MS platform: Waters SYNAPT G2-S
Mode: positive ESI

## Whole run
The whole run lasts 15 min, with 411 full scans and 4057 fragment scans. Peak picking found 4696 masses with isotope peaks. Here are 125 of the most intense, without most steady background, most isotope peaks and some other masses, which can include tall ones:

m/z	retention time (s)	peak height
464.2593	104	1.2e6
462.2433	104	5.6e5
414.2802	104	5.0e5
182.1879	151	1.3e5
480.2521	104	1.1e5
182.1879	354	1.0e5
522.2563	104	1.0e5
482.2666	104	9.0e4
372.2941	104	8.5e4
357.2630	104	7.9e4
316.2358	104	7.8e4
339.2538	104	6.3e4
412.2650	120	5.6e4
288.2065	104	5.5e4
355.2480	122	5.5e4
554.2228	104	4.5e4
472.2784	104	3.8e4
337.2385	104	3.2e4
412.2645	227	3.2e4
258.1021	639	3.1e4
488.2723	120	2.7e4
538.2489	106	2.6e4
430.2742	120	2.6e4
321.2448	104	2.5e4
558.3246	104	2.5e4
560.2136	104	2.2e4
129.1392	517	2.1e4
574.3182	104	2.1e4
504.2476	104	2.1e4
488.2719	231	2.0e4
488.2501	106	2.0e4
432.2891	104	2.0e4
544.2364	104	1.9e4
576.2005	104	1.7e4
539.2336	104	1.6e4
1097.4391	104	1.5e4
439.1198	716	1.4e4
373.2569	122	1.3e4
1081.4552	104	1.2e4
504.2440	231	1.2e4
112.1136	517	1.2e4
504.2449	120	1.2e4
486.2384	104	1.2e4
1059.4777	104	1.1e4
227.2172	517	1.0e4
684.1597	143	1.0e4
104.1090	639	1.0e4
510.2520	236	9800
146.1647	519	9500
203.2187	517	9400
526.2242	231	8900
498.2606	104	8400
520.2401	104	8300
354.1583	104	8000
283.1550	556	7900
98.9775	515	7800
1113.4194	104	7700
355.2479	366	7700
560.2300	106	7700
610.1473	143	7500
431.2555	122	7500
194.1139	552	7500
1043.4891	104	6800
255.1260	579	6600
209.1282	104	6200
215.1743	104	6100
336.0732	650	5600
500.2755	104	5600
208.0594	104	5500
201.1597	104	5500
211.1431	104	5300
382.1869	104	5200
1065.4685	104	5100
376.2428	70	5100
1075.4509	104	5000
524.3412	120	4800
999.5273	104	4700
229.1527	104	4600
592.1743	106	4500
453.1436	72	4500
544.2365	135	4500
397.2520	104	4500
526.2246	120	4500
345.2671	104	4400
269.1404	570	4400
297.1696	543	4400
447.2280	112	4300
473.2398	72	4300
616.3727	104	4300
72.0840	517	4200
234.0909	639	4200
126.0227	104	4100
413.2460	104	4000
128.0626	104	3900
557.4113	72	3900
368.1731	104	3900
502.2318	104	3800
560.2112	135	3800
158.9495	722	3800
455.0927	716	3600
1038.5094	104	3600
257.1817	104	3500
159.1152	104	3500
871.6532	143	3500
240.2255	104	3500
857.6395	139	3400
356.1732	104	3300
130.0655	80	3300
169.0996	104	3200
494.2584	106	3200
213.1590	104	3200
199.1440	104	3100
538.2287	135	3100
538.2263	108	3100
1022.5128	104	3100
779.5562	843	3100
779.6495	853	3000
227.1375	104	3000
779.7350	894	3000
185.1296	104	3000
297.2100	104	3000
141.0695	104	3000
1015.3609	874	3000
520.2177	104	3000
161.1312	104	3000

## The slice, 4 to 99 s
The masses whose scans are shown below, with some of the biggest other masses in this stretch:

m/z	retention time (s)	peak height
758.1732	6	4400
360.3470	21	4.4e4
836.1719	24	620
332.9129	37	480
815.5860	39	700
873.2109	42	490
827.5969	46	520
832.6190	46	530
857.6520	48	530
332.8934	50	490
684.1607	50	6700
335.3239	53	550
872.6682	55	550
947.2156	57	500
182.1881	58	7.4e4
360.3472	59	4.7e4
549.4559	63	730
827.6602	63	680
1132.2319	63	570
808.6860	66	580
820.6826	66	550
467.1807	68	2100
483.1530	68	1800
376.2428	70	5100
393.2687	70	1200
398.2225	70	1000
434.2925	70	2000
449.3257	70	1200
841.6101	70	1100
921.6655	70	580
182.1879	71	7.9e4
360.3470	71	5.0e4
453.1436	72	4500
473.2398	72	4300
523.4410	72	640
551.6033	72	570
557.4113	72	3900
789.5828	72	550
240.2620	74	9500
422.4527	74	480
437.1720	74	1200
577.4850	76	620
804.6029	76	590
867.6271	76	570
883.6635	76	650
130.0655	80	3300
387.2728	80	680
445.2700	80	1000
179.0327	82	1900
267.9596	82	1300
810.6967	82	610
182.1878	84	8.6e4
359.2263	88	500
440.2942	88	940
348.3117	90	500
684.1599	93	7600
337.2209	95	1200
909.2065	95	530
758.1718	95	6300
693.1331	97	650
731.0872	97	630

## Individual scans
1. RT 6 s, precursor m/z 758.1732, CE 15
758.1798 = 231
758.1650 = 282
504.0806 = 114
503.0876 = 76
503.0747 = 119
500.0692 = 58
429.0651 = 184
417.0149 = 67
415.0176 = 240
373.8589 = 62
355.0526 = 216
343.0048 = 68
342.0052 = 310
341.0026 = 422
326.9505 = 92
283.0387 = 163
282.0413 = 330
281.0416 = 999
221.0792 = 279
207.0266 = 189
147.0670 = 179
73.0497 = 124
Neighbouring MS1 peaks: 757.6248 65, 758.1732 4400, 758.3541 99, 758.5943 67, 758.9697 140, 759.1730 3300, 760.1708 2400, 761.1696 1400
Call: Candidate ion formulas, none certain: C38H33ClN3O12+ 0.16.

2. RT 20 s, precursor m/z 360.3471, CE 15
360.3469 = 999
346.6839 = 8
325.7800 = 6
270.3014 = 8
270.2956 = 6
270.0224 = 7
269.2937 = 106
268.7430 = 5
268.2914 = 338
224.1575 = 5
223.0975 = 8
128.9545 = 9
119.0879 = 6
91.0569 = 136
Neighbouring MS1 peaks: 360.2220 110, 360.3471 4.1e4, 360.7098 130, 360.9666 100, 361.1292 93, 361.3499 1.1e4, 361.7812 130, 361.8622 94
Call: Ion formula probably C21H46NO3+. The call may need more than this one scan.

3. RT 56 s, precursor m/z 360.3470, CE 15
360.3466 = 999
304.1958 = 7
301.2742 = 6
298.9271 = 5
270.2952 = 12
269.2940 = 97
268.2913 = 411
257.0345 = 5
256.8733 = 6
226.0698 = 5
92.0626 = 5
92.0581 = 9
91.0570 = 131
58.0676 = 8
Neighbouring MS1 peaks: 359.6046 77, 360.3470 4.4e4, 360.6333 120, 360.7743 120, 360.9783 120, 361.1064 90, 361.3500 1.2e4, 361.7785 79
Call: Ion formula probably C21H46NO3+. The call may need more than this one scan.

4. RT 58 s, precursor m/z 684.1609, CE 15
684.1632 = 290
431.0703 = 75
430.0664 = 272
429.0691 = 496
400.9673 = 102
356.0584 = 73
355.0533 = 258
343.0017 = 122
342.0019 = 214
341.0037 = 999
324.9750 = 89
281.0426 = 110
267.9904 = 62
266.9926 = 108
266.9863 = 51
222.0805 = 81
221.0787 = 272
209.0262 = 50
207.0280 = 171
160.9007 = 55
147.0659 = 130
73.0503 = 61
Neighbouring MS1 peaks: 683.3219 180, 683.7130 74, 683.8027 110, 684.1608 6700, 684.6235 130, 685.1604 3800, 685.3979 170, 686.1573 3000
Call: Candidate ion formulas, none certain: C36H31NO11P+ 0.35.

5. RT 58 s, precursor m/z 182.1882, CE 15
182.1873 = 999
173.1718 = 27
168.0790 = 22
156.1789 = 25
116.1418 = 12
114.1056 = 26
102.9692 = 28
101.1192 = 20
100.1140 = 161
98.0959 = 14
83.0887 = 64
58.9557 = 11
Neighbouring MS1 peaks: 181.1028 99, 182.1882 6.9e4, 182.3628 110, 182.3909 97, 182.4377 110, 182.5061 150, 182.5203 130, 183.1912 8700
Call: By mass alone: 116.1418 C7H18N+, 98.0959 C6H12N+.

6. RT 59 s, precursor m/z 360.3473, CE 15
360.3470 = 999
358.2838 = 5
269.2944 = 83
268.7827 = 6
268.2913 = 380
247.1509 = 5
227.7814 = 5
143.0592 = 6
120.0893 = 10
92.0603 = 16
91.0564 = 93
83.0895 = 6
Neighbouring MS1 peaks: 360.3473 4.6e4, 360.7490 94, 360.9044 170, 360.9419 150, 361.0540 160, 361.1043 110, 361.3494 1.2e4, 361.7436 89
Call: Ion formula probably C21H46NO3+. The call may need more than this one scan.

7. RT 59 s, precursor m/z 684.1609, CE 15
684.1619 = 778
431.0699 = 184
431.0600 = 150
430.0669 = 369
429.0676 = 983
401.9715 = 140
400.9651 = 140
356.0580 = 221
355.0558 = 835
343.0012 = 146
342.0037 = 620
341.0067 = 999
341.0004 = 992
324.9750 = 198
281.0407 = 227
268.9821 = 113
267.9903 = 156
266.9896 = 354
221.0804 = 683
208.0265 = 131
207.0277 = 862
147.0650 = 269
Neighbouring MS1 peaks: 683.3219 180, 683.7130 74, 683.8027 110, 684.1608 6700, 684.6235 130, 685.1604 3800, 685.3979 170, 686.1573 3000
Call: Not annotated.

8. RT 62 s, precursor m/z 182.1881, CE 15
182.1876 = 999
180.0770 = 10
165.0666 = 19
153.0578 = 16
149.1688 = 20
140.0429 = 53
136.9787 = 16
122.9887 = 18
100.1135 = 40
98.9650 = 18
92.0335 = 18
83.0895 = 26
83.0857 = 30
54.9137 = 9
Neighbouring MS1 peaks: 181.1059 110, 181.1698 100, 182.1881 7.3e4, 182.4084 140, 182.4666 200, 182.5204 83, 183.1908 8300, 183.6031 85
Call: No confident match or formula.

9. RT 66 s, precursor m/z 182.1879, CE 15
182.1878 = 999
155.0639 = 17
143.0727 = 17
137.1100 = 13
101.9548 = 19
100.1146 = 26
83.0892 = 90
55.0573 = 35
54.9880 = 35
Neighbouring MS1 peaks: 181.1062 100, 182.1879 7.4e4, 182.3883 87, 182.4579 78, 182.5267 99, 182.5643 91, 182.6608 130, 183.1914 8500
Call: Ion formula probably C12H24N+.

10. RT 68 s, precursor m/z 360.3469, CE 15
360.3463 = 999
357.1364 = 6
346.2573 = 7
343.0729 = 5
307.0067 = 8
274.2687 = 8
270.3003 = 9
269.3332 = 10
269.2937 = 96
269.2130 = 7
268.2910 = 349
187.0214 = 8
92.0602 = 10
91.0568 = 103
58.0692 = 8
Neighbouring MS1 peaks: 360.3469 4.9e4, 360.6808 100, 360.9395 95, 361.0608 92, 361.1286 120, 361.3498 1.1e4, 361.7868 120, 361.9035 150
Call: Ion formula probably C21H46NO3+. The call may need more than this one scan.

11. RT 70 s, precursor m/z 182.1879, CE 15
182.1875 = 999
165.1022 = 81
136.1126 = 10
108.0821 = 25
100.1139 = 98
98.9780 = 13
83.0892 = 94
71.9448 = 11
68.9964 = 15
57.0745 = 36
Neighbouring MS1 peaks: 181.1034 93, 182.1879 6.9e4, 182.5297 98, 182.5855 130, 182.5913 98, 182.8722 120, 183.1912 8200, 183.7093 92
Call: Not annotated.

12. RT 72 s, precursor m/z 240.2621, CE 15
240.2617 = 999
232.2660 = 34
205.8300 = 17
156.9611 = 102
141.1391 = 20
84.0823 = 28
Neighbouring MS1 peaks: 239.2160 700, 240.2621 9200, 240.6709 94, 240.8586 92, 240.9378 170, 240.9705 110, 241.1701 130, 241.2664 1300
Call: No confident match or formula.

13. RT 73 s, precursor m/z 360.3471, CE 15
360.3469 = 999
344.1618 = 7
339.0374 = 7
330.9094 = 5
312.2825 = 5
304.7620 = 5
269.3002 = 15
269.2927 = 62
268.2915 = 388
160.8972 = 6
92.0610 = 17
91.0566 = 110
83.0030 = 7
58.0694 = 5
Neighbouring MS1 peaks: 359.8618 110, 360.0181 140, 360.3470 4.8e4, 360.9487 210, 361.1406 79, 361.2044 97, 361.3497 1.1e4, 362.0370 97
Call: Ion formula probably C21H46NO3+. The call may need more than this one scan.

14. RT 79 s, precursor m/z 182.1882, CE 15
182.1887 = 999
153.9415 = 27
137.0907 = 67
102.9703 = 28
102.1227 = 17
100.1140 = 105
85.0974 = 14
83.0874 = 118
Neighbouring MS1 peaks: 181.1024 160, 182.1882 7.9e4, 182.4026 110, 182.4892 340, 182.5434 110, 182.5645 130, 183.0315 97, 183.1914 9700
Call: Ion formula probably C12H24N+.

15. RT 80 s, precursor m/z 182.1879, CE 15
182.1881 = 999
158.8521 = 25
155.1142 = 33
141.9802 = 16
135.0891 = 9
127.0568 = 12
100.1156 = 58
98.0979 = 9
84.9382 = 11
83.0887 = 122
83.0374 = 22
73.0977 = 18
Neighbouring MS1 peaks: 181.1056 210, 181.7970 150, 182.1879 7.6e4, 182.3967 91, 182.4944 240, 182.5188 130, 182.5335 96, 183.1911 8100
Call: Ion formula probably C12H24N+.

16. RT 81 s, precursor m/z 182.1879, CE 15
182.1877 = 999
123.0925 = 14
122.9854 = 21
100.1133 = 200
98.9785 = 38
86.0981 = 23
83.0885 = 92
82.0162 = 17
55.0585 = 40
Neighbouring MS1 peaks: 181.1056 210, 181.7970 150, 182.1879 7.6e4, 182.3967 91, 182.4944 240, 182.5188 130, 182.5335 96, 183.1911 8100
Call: Unassigned.

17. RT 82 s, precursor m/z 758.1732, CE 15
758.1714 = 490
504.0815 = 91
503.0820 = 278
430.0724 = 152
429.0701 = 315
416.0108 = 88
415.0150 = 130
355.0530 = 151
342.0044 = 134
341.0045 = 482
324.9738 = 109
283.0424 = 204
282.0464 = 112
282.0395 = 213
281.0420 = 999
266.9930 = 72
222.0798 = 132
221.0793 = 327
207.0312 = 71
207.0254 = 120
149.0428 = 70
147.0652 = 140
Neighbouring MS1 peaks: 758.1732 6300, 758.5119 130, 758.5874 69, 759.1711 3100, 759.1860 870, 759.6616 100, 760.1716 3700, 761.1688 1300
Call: Candidate ion formulas, none certain: C24H41NO24P+ 0.11.

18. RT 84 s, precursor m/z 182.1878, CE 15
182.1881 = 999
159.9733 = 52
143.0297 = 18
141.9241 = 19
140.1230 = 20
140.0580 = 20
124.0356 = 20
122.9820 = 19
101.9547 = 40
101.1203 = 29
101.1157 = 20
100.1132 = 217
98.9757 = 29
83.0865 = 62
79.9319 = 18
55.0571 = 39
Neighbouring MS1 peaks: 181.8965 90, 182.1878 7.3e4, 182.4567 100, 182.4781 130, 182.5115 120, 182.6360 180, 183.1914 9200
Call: Candidate ion formulas, none certain: C12H24N+ 0.25.

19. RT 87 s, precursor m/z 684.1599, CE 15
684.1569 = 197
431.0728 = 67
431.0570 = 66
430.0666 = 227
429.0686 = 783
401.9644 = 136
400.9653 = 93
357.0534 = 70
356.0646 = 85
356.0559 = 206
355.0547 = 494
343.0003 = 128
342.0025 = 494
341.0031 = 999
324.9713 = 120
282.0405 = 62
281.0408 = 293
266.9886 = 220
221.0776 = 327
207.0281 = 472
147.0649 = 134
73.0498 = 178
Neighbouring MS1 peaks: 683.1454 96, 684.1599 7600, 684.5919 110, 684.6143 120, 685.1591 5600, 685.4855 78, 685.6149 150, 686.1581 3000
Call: Not annotated.

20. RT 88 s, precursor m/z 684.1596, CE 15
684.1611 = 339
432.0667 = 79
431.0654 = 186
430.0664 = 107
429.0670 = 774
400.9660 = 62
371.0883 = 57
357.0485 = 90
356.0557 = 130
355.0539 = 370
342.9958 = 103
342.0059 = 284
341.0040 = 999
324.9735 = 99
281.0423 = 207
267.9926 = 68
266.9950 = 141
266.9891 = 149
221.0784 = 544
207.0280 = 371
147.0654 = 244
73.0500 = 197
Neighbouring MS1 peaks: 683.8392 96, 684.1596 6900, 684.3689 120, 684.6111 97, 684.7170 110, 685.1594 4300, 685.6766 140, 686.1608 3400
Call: Candidate ion formulas, none certain: C36H31NO11P+ 0.23; C32H30NO16+ 0.10.

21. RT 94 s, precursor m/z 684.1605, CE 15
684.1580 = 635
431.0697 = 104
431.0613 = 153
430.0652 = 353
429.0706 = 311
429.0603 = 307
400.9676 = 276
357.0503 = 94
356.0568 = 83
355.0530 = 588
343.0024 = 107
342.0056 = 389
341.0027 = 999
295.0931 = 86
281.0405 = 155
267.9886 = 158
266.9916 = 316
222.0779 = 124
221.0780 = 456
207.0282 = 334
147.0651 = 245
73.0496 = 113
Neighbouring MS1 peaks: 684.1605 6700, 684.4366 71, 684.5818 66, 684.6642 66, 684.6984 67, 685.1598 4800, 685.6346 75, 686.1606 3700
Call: Unassigned.

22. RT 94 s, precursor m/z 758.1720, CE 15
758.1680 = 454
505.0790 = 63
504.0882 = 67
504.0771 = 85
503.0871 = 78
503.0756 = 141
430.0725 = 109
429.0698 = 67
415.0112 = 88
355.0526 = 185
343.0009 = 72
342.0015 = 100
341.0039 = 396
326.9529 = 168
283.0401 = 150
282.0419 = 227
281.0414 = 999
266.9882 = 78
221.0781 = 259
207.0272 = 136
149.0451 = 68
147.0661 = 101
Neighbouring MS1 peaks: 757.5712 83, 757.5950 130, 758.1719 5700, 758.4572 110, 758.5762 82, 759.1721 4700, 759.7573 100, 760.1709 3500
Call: Unknown.

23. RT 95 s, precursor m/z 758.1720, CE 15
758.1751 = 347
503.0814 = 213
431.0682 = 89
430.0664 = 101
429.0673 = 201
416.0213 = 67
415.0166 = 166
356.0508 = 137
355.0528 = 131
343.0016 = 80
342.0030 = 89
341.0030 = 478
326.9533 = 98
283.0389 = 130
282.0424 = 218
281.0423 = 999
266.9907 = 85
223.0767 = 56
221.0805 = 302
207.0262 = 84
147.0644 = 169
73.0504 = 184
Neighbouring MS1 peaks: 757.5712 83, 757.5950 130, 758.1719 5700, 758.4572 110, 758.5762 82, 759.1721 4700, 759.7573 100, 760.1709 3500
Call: Not annotated.

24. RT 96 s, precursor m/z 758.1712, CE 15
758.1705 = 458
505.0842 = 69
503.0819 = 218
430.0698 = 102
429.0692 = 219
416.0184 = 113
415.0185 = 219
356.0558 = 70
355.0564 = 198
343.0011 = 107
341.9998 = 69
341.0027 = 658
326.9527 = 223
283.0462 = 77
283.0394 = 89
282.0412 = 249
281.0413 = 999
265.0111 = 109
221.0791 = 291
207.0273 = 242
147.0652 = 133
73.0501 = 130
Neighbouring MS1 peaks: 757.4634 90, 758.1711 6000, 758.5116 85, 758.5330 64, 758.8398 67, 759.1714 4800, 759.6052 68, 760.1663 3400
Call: Unassigned.

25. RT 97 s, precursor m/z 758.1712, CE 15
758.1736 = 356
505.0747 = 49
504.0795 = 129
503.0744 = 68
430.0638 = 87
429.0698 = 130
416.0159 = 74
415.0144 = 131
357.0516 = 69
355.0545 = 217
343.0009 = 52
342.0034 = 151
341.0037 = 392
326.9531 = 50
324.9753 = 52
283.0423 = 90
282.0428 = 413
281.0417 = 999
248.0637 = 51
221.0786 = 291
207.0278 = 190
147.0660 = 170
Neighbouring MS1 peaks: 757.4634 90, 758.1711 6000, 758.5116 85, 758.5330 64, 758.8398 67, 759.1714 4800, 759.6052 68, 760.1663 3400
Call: Candidate ion formulas, none certain: C38H32NO16+ 0.34.

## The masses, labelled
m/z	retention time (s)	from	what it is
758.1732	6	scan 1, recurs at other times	not assigned (perhaps background, or a peak's tail)
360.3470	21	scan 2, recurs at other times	tentatively C21H46NO3+ (perhaps background, or a peak's tail)
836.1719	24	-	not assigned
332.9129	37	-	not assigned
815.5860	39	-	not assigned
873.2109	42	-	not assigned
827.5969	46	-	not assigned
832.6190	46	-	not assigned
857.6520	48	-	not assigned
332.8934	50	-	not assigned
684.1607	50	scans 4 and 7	not assigned
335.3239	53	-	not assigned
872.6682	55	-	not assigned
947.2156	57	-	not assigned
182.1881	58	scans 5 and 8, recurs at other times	not assigned (perhaps background, or a peak's tail)
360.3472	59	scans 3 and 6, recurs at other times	tentatively C21H46NO3+ (perhaps background, or a peak's tail)
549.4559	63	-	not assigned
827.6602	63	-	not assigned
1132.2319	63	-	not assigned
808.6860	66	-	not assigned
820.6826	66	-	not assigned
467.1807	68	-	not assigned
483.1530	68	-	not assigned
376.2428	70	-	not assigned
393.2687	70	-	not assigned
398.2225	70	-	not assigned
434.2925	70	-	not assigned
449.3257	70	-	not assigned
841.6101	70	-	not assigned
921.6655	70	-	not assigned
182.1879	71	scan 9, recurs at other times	tentatively C12H24N+ (perhaps background, or a peak's tail)
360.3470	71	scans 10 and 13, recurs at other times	tentatively C21H46NO3+ (perhaps background, or a peak's tail)
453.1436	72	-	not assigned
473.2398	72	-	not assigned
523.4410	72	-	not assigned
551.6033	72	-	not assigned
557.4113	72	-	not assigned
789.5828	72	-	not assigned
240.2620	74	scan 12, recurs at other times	not assigned (perhaps background, or a peak's tail)
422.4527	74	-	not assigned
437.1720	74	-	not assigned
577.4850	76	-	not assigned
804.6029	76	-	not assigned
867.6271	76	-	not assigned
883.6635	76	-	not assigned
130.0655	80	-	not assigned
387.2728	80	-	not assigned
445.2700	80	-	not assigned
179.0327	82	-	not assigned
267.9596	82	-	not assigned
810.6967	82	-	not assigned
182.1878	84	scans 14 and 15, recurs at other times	tentatively C12H24N+ (perhaps background, or a peak's tail)
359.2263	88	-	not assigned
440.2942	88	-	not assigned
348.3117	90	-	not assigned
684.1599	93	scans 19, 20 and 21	not assigned
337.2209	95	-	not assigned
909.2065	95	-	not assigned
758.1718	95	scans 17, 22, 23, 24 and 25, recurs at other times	not assigned (perhaps background, or a peak's tail)
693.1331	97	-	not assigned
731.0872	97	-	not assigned